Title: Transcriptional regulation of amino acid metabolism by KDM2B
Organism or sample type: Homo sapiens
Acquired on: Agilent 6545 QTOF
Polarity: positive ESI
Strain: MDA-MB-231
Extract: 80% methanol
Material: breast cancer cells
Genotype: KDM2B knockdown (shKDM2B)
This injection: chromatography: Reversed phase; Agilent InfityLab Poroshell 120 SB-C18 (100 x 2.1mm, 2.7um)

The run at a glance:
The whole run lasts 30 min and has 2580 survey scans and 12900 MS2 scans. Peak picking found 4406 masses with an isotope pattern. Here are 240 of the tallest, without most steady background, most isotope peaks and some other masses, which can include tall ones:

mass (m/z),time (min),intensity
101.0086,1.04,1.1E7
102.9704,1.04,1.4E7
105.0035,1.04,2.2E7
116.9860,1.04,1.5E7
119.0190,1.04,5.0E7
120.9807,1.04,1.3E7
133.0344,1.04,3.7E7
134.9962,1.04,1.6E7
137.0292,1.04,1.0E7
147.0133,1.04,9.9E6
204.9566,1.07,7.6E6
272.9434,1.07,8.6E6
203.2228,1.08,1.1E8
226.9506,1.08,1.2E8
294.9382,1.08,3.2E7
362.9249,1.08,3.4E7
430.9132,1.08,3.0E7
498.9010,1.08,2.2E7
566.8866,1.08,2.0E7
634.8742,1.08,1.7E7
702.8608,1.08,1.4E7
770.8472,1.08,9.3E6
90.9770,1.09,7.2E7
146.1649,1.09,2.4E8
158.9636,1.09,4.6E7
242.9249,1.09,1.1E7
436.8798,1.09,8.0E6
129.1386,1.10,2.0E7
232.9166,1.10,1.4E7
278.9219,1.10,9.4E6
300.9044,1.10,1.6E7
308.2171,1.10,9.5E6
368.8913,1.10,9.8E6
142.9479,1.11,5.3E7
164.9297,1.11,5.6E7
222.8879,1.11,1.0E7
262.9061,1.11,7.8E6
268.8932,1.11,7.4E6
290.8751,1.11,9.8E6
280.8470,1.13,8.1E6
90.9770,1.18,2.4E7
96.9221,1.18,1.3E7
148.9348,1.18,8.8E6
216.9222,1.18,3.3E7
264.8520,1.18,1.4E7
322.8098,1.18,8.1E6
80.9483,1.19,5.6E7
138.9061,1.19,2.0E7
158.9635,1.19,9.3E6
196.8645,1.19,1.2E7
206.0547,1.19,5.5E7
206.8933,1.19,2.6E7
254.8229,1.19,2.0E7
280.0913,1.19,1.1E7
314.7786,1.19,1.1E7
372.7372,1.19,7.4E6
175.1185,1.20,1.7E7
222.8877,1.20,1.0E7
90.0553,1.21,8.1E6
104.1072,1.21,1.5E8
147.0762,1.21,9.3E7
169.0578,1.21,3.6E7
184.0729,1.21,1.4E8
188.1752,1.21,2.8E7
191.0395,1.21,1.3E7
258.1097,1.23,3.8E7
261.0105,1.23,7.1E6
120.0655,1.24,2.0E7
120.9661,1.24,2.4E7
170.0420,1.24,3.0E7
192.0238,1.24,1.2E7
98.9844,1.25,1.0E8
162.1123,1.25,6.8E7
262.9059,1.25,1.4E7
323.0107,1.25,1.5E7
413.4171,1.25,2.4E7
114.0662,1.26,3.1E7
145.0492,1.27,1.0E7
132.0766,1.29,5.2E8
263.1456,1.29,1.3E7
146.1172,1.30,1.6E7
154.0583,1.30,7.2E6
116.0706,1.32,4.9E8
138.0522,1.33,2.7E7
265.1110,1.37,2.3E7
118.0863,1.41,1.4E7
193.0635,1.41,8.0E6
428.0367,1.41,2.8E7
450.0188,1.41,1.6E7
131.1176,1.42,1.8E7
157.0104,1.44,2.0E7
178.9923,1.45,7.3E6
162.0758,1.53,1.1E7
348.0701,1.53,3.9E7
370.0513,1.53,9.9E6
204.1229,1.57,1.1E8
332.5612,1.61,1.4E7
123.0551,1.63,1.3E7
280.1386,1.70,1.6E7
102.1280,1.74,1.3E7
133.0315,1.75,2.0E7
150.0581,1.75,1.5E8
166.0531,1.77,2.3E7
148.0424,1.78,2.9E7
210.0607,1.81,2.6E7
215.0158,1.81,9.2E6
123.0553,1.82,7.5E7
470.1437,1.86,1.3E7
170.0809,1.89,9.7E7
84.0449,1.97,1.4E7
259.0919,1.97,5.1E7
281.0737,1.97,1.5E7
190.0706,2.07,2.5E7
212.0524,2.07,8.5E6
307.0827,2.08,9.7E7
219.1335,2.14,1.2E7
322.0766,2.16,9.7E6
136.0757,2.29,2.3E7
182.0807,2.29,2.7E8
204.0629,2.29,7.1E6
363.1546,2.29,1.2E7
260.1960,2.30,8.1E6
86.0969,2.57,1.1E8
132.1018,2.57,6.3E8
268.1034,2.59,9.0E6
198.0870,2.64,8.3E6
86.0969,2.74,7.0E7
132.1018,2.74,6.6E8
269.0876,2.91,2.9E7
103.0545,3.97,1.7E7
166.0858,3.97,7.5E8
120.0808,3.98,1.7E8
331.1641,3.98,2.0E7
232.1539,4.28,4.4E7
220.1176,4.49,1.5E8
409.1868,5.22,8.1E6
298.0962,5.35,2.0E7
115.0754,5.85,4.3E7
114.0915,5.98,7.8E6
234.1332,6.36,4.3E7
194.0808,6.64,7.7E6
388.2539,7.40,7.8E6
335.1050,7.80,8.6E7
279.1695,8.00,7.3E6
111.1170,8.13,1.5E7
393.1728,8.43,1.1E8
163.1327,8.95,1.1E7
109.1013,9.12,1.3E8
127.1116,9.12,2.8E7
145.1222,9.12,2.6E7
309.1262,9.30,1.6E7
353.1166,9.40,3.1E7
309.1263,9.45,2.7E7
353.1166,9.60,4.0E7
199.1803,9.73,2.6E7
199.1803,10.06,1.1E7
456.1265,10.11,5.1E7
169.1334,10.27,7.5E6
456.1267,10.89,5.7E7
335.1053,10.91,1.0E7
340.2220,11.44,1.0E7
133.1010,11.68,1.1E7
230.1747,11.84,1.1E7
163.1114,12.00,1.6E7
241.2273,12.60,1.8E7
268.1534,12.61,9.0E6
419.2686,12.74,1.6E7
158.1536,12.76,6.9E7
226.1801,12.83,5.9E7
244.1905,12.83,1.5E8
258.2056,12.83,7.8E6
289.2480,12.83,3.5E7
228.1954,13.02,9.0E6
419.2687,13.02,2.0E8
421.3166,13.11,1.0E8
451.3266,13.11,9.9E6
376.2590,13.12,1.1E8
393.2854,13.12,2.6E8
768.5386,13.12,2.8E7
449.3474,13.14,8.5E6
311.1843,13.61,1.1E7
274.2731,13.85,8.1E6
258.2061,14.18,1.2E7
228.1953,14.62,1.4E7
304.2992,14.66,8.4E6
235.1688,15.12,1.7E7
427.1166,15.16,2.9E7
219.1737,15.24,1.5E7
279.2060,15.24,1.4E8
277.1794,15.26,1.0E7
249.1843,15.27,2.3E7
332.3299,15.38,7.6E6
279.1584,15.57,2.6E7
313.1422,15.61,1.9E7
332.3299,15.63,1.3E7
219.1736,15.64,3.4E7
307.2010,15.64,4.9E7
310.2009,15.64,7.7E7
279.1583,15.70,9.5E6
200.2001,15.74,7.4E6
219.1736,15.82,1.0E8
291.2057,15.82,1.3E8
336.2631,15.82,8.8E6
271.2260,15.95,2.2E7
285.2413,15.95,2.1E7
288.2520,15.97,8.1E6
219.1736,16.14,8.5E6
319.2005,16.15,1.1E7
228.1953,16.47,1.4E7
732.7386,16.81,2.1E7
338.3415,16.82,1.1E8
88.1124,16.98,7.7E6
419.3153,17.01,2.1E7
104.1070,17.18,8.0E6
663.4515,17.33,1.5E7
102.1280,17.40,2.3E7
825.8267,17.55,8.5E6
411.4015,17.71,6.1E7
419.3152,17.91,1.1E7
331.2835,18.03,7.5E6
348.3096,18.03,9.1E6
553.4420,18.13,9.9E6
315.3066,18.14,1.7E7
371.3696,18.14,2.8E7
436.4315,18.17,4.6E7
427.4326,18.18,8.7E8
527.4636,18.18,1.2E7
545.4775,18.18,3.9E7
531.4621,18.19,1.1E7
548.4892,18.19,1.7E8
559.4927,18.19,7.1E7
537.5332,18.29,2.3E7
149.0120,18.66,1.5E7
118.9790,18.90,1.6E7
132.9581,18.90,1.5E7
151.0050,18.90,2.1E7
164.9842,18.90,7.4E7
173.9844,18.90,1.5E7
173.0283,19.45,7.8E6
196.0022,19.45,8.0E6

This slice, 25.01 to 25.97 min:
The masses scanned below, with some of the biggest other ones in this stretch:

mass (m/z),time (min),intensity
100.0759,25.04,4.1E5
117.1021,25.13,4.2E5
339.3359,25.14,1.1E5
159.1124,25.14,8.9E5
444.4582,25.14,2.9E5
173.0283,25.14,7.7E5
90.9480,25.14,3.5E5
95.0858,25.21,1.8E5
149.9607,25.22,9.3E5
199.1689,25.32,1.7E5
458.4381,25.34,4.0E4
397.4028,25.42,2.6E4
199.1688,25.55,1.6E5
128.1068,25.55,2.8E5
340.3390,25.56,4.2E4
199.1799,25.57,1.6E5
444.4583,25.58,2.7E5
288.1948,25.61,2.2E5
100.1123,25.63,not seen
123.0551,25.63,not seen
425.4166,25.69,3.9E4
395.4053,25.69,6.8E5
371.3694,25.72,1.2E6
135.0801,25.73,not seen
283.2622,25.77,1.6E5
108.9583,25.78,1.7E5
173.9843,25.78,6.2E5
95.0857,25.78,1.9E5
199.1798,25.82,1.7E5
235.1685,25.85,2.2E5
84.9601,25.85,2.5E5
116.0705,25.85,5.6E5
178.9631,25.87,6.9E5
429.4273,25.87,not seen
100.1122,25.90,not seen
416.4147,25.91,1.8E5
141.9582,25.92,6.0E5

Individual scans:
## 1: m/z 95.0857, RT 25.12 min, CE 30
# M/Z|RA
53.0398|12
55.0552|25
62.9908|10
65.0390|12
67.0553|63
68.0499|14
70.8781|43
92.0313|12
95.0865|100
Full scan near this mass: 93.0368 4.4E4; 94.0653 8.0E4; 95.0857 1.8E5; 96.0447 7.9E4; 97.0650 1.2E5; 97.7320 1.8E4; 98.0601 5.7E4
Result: The ion is C7H11+. A better scan would help confirm this.
Candidates for C7H12O [M+H-H2O]+, with the chance of each:
- 2E,4Z-Heptadien-1-ol, CCC=CC=CCO: 0.12
- not listed: 0.88
Assigned peaks:
- 55.0552: C4H7+ loss of C3H4
- 65.0390: C5H5+ loss of C2H6
- 67.0553: C5H7+ loss of C2H4
- 95.0865: C7H11+ (precursor)

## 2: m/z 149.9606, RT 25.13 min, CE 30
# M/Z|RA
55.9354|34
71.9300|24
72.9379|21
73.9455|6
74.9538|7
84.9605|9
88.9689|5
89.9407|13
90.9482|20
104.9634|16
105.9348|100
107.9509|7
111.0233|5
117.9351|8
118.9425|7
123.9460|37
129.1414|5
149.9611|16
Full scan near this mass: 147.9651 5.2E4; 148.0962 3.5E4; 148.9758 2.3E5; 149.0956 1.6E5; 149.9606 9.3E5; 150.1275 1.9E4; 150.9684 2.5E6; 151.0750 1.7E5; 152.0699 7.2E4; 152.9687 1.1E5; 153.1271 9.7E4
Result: Reads as inorganic or metal-containing ion.

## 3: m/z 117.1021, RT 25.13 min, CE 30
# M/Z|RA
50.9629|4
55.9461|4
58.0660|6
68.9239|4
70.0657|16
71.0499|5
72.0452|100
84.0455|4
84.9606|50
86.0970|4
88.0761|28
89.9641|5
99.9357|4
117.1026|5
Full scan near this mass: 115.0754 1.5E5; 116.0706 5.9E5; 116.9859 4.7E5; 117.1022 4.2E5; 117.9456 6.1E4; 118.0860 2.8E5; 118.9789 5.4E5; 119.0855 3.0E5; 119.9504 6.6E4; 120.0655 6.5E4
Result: Ion C5H13N2O+, likely [M+H]+ of C5H12N2O; structure open. The spectrum may be mixed.
Candidates for C5H12N2O [M+H]+, with the chance of each:
- Tetramethylurea, CN(C)C(=O)N(C)C: 0.53
- 3-amino-N,N-dimethylpropanamide, CN(C)C(=O)CCN: 0.03
- not listed: 0.44
Assigned peaks:
- 58.0660: C3H8N+ loss of C2H5NO
- 70.0657: C4H8N+ loss of CH5NO
- 71.0499: C4H7O+ loss of CH6N2
- 72.0452: C3H6NO+ loss of C2H7N
- 88.0761: C4H10NO+ loss of CH3N
- 117.1026: C5H13N2O+ (precursor)

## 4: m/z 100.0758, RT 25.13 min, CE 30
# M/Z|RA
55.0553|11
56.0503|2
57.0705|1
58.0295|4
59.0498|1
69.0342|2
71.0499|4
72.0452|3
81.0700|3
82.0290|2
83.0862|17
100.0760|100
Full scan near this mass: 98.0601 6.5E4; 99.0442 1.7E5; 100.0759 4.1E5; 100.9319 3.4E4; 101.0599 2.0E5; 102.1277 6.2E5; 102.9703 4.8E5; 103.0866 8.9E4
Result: Tentative composition C5H10NO+.
Assigned peaks:
- 55.0553: C4H7+ loss of CH3NO
- 56.0503: C3H6N+ loss of C2H4O
- 57.0705: C4H9+ loss of HNCO
- 58.0295: C2H4NO+ loss of C3H6
- 59.0498: C3H7O+ loss of C2H3N
- 69.0342: C4H5O+ loss of CH5N
- 71.0499: C4H7O+ loss of CH3N
- 72.0452: C3H6NO+ loss of C2H4
- 100.0760: C5H10NO+ (precursor)

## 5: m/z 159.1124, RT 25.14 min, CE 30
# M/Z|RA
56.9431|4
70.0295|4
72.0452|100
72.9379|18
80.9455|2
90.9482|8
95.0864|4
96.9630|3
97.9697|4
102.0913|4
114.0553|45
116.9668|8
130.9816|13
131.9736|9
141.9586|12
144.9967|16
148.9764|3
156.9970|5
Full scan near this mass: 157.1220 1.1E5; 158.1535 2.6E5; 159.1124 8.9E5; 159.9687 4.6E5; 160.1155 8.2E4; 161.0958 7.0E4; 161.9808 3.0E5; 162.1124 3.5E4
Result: [M+H]+ of C7H14N2O2; a weak lead is N,N-dimethylmorpholine-4-carboxamide, CN(C)C(=O)N1CCOCC1 or something close to it.
Candidates for C7H14N2O2 [M+H]+, with the chance of each:
- N,N-dimethylmorpholine-4-carboxamide, CN(C)C(=O)N1CCOCC1: 0.47
- not listed: 0.53
Assigned peaks:
- 72.0452: C3H6NO+ loss of C4H9NO
- 102.0913: C5H12NO+ loss of C2H3NO
- 114.0553: C5H8NO2+ loss of C2H7N

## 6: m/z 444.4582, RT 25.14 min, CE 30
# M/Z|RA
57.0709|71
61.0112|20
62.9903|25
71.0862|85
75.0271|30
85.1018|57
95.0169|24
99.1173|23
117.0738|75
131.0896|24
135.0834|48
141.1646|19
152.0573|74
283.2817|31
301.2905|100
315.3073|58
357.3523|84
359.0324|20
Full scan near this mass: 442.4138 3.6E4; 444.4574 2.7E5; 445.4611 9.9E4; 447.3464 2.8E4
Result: Low-mass fragments fit 141.1646 C10H21+, 99.1173 C7H15+, 85.1018 C6H13+, 71.0862 C5H11+.

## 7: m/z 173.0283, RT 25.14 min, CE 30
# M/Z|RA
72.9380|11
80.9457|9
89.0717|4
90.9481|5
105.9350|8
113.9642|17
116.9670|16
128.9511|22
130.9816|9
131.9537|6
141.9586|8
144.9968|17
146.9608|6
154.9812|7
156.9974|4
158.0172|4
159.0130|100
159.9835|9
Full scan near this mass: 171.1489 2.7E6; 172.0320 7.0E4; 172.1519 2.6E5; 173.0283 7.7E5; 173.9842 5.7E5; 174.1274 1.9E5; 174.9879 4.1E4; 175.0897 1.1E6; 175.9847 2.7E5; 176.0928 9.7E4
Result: Reads as inorganic or metal-containing ion.

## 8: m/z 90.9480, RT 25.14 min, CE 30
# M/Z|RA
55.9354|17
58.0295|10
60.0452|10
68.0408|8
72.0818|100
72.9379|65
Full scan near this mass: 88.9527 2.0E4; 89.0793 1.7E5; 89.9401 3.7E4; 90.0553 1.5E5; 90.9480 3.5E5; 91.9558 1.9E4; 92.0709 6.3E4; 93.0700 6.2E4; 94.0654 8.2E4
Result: Losses from the precursor: H2O to 72.9379.

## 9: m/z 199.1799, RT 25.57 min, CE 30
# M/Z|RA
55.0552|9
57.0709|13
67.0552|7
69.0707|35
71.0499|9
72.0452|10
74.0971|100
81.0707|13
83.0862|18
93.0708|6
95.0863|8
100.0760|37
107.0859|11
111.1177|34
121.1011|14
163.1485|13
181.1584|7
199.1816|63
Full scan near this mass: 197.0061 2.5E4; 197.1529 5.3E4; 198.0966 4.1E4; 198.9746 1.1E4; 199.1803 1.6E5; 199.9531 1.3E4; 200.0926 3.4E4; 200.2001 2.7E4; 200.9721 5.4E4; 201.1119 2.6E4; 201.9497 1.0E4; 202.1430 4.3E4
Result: Ion C11H23N2O+, likely [M+H]+ of C11H22N2O; structure open. Likely class: Organic carbonic acids and derivatives.
Candidates for C11H22N2O [M+H]+, with the chance of each:
- 3-cyclohexyl-1,1-diethylurea, CCN(CC)C(=O)NC1CCCCC1: 0.27
- not listed: 0.73
Assigned peaks:
- 55.0552: C4H7+
- 57.0709: C4H9+
- 67.0552: C5H7+
- 69.0707: C5H9+
- 71.0499: C4H7O+
- 72.0452: C3H6NO+
- 74.0971: C4H12N+
- 81.0707: C6H9+
- 83.0862: C6H11+
- 93.0708: C7H9+
- 95.0863: C7H11+
- 100.0760: C5H10NO+ loss of C6H13N
- 107.0859: C8H11+
- 111.1177: C8H15+ loss of C3H8N2O
- 121.1011: C9H13+
- 199.1816: C11H23N2O+ (precursor)

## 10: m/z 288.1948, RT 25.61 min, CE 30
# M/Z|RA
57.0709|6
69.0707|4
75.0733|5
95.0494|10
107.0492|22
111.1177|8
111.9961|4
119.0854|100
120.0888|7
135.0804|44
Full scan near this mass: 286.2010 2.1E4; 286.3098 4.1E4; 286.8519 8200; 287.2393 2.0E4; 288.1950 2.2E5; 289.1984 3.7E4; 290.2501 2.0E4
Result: The ion is C18H26NO2+. Likely class: Benzene and substituted derivatives.
Assigned peaks:
- 57.0709: C4H9+
- 69.0707: C5H9+
- 95.0494: C6H7O+
- 107.0492: C7H7O+
- 111.1177: C8H15+
- 119.0854: C9H11+
- 135.0804: C9H11O+

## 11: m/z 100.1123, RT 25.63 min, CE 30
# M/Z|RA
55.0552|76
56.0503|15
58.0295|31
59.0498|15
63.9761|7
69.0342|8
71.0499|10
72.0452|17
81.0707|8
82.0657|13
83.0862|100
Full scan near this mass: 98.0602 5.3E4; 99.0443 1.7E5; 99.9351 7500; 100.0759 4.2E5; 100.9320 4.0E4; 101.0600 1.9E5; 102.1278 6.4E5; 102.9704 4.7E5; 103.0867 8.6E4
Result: Ion C6H14N+, likely [M+H]+ of C6H13N; structure open.
Candidates for C6H13N [M+H]+, with the chance of each:
- Cyclohexylamine, NC1CCCCC1: 0.43
- not listed: 0.57
Assigned peaks:
- 55.0552: C4H7+ loss of C2H7N
- 56.0503: C3H6N+ loss of C3H8
- 83.0862: C6H11+ loss of NH3

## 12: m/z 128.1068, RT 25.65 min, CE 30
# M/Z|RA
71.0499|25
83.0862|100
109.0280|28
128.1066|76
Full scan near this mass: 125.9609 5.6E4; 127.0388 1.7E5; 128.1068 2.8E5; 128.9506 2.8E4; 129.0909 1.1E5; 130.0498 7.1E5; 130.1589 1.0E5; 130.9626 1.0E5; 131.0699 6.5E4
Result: The ion is C7H14NO+.
Assigned peaks:
- 71.0499: C4H7O+ loss of C3H7N
- 83.0862: C6H11+ loss of CH3NO
- 128.1066: C7H14NO+ (precursor)

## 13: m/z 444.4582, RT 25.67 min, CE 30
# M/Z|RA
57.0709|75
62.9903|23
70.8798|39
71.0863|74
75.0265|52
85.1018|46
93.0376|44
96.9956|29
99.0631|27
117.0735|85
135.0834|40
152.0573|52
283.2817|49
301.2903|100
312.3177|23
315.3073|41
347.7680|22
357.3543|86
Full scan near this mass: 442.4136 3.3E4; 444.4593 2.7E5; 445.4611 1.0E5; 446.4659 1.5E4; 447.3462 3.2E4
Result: Low-mass fragments fit 85.1018 C6H13+, 71.0863 C5H11+.

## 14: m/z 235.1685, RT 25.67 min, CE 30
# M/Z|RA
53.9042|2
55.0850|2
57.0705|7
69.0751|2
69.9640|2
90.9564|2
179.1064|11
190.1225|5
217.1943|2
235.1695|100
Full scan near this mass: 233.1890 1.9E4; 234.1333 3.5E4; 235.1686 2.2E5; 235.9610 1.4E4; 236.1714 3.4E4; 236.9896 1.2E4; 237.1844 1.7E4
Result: Ion C15H23O2+, likely [M+H]+ of C15H22O2; structure open. A better scan would help confirm this.
Candidates for C15H22O2 [M+H]+, with the chance of each:
- 3,5-Ditert-butyl-4-hydroxybenzaldehyde, CC(C)(C)c1cc(C=O)cc(C(C)(C)C)c1O: 0.31
- 3,5-Di-tert-butylsalicylaldehyde, CC(C)(C)c1cc(C=O)c(O)c(C(C)(C)C)c1: 0.05
- methyl 4-(2,3-dimethylpentan-2-yl)benzoate, CCC(C)C(C)(C)c1ccc(C(=O)OC)cc1: 0.03
- not listed: 0.61
Assigned peaks:
- 57.0705: C4H9+
- 179.1064: C11H15O2+ loss of C4H8
- 235.1695: C15H23O2+ (precursor)

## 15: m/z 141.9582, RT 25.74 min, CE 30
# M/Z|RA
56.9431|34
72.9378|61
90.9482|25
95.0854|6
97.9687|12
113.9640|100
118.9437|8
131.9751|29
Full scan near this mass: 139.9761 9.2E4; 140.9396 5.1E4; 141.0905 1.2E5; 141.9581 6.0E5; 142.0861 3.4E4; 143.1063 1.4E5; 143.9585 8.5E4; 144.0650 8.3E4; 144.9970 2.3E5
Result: Reads as inorganic or metal-containing ion.

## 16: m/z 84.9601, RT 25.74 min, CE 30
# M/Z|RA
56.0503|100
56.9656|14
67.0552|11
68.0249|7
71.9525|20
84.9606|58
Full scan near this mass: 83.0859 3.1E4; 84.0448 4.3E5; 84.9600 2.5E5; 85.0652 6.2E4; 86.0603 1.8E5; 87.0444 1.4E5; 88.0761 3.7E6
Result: Losses from the precursor: CO to 56.9656.

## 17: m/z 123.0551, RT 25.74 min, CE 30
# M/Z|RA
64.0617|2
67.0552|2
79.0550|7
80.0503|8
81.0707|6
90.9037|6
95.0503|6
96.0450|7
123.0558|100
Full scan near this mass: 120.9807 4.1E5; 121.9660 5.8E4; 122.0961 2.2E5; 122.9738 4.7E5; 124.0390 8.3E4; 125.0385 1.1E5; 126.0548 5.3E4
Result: [M+H]+ of C6H6N2O; best candidate, uncertain: Nicotinamide, NC(=O)c1cccnc1.

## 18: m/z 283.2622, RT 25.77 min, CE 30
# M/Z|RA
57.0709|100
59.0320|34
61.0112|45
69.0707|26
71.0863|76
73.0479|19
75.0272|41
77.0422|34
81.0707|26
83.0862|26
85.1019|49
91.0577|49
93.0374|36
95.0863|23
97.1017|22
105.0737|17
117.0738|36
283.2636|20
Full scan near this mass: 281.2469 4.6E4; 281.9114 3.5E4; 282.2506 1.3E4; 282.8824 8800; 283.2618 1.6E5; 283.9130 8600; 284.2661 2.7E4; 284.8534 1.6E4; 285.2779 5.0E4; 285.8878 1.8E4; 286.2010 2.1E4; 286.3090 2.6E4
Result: The ion is C18H35O2+.

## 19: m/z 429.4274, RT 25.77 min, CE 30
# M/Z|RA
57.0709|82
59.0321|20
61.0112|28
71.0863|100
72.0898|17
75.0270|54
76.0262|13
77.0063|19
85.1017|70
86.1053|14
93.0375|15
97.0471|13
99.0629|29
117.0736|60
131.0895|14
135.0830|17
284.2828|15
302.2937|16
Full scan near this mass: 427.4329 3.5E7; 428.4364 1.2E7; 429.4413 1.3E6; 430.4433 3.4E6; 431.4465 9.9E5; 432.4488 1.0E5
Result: Low-mass fragments fit 85.1017 C6H13+, 71.0863 C5H11+.

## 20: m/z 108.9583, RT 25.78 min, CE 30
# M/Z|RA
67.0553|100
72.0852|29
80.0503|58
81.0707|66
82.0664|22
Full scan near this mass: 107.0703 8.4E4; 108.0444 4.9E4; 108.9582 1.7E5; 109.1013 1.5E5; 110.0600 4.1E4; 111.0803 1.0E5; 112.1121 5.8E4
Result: Not annotated.

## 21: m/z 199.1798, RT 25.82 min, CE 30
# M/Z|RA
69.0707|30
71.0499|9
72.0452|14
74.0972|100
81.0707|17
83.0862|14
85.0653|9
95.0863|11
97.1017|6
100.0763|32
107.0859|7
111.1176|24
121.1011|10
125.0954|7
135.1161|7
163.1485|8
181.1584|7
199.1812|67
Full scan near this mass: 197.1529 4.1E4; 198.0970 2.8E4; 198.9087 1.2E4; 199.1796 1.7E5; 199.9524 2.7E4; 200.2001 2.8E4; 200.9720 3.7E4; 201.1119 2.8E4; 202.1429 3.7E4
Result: Ion C11H23N2O+, likely [M+H]+ of C11H22N2O; structure open. Likely class: Organic carbonic acids and derivatives.
Candidates for C11H22N2O [M+H]+, with the chance of each:
- 3-cyclohexyl-1,1-diethylurea, CCN(CC)C(=O)NC1CCCCC1: 0.26
- not listed: 0.74
Assigned peaks:
- 69.0707: C5H9+
- 71.0499: C4H7O+
- 72.0452: C3H6NO+
- 74.0972: C4H12N+
- 81.0707: C6H9+
- 83.0862: C6H11+
- 85.0653: C5H9O+
- 95.0863: C7H11+
- 97.1017: C7H13+
- 100.0763: C5H10NO+ loss of C6H13N
- 107.0859: C8H11+
- 111.1176: C8H15+ loss of C3H8N2O
- 121.1011: C9H13+
- 199.1812: C11H23N2O+ (precursor)

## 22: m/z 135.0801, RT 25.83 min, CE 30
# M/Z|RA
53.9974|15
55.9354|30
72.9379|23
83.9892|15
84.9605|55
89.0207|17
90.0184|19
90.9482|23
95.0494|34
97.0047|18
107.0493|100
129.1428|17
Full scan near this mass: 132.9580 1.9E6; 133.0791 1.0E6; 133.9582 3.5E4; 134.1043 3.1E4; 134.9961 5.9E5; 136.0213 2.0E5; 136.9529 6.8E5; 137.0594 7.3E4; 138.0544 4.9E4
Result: The ion is C9H11O+. A better scan would help confirm this.

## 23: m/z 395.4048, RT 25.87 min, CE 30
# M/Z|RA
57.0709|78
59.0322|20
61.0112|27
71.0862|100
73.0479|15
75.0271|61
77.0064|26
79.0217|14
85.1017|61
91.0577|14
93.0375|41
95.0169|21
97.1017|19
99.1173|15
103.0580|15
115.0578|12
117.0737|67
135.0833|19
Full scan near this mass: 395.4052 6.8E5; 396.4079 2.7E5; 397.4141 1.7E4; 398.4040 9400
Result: Low-mass fragments fit 99.1173 C7H15+, 97.1017 C7H13+, 85.1017 C6H13+, 71.0862 C5H11+.

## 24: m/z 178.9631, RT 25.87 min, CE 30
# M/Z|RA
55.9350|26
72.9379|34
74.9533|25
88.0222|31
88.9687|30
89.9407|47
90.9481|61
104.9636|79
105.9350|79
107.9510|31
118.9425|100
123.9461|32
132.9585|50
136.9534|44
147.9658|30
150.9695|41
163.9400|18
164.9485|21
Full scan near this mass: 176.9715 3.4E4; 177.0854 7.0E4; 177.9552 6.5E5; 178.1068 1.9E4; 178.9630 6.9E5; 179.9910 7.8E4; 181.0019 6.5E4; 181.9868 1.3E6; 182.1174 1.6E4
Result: Reads as inorganic or metal-containing ion.

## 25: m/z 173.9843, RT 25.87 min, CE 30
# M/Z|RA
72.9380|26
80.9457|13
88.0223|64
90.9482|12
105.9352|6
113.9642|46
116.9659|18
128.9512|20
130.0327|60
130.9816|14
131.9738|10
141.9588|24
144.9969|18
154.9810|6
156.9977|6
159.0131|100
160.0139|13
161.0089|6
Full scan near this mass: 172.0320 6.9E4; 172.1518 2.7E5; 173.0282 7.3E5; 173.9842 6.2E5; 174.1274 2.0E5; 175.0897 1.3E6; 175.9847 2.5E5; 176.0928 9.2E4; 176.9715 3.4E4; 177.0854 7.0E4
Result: Reads as inorganic or metal-containing ion.

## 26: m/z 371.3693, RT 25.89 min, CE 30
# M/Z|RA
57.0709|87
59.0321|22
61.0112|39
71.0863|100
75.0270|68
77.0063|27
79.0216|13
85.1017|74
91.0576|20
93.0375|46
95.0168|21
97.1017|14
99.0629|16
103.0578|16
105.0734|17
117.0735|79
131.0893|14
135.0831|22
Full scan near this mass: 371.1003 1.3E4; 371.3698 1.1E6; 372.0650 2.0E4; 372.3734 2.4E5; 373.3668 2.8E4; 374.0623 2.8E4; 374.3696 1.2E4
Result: Low-mass fragments fit 97.1017 C7H13+, 85.1017 C6H13+, 71.0863 C5H11+.

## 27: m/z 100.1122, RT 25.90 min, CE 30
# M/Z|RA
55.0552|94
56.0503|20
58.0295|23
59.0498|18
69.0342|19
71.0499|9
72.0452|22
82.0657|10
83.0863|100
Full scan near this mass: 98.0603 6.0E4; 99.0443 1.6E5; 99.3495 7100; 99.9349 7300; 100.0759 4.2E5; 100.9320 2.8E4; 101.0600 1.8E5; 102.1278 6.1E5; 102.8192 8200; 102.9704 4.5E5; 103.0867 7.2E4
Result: Ion C6H14N+, likely [M+H]+ of C6H13N; structure open.
Candidates for C6H13N [M+H]+, with the chance of each:
- Cyclohexylamine, NC1CCCCC1: 0.43
- not listed: 0.57
Assigned peaks:
- 55.0552: C4H7+ loss of C2H7N
- 56.0503: C3H6N+ loss of C3H8
- 83.0863: C6H11+ loss of NH3

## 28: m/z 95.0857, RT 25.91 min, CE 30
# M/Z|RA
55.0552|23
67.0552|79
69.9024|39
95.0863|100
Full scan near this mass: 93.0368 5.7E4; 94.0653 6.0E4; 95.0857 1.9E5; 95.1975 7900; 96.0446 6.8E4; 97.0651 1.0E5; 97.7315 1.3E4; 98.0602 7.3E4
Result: The ion is C7H11+. A better scan would help confirm this.
Candidates for C7H12O [M+H-H2O]+, with the chance of each:
- 2E,4Z-Heptadien-1-ol, CCC=CC=CCO: 0.12
- not listed: 0.88
Assigned peaks:
- 55.0552: C4H7+ loss of C3H4
- 67.0552: C5H7+ loss of C2H4
- 95.0863: C7H11+ (precursor)

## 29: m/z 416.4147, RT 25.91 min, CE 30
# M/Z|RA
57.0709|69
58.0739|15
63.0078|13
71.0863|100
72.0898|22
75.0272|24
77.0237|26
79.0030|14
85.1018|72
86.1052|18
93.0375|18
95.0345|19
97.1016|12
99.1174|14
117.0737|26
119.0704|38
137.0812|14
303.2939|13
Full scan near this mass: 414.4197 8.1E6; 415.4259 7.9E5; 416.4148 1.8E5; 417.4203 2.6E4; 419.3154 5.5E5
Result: Low-mass fragments fit 119.0704 C5H11O3+, 99.1174 C7H15+, 97.1016 C7H13+, 85.1018 C6H13+, 77.0237 C2H5O3+, 71.0863 C5H11+.

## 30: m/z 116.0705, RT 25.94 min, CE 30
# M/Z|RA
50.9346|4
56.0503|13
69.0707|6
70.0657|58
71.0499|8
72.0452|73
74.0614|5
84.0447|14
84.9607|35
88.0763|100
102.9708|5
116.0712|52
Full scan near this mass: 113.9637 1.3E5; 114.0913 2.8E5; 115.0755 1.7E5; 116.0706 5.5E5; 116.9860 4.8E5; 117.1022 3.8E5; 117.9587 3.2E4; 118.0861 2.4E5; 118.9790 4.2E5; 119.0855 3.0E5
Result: Ion C5H10NO2+, likely [M+H]+ of C5H9NO2; structure open.
Assigned peaks:
- 56.0503: C3H6N+ loss of C2H4O2
- 70.0657: C4H8N+ loss of CH2O2
- 71.0499: C4H7O+ loss of CH3NO
- 72.0452: C3H6NO+ loss of C2H4O
- 84.0447: C4H6NO+ loss of CH4O
- 88.0763: C4H10NO+ loss of CO
- 116.0712: C5H10NO2+ (precursor)

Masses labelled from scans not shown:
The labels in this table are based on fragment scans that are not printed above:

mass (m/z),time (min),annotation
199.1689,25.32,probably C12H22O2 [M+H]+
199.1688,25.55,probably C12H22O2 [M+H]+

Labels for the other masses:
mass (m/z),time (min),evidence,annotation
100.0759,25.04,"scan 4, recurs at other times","tentatively C5H10NO+ (perhaps background, or a peak's tail)"
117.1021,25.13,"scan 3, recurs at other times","probably C5H12N2O [M+H]+ (the spectrum may be mixed) (perhaps background, or a peak's tail)"
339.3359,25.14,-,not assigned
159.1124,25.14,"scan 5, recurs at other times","tentatively N,N-dimethylmorpholine-4-carboxamide or an isomer, C7H14N2O2 [M+H]+ (perhaps background, or a peak's tail)"
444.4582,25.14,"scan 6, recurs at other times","not assigned (perhaps background, or a peak's tail)"
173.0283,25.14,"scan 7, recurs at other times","probably an inorganic or metal-containing ion (perhaps background, or a peak's tail)"
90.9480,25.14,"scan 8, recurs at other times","not assigned (perhaps background, or a peak's tail)"
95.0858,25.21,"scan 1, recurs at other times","probably C7H11+ (perhaps background, or a peak's tail)"
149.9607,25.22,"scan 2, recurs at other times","probably an inorganic or metal-containing ion (perhaps background, or a peak's tail)"
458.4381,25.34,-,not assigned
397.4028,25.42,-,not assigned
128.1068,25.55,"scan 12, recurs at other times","C7H14NO+ (perhaps background, or a peak's tail)"
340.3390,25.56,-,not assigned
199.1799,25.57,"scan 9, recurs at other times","probably C11H22N2O [M+H]+ (perhaps background, or a peak's tail)"
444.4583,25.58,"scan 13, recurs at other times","not assigned (perhaps background, or a peak's tail)"
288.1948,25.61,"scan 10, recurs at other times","C18H26NO2+ (perhaps background, or a peak's tail)"
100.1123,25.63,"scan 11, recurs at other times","probably C6H13N [M+H]+ (not in the survey scan, so doubtful) (perhaps background, or a peak's tail)"
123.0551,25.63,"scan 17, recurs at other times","tentatively Nicotinamide, C6H6N2O [M+H]+ (not in the survey scan, so doubtful) (perhaps background, or a peak's tail)"
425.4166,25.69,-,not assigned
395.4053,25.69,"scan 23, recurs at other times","not assigned (perhaps background, or a peak's tail)"
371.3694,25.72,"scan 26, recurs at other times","not assigned (perhaps background, or a peak's tail)"
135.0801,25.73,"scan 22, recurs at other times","probably C9H11O+ (not in the survey scan, so doubtful) (perhaps background, or a peak's tail)"
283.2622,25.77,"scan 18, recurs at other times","probably C18H35O2+ (perhaps background, or a peak's tail)"
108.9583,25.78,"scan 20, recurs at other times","not assigned (perhaps background, or a peak's tail)"
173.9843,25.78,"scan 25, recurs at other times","probably an inorganic or metal-containing ion (perhaps background, or a peak's tail)"
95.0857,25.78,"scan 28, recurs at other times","probably C7H11+ (perhaps background, or a peak's tail)"
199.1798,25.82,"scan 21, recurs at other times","probably C11H22N2O [M+H]+ (perhaps background, or a peak's tail)"
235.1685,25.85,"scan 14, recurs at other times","probably C15H22O2 [M+H]+ (perhaps background, or a peak's tail)"
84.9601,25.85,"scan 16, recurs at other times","not assigned (perhaps background, or a peak's tail)"
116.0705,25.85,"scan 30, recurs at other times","probably C5H9NO2 [M+H]+ (perhaps background, or a peak's tail)"
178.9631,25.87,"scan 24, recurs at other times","probably an inorganic or metal-containing ion (perhaps background, or a peak's tail)"
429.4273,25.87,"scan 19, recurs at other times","not assigned (perhaps background, or a peak's tail)"
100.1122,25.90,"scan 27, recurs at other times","probably C6H13N [M+H]+ (not in the survey scan, so doubtful) (perhaps background, or a peak's tail)"
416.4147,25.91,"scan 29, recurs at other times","not assigned (perhaps background, or a peak's tail)"
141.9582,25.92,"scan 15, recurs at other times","probably an inorganic or metal-containing ion (perhaps background, or a peak's tail)"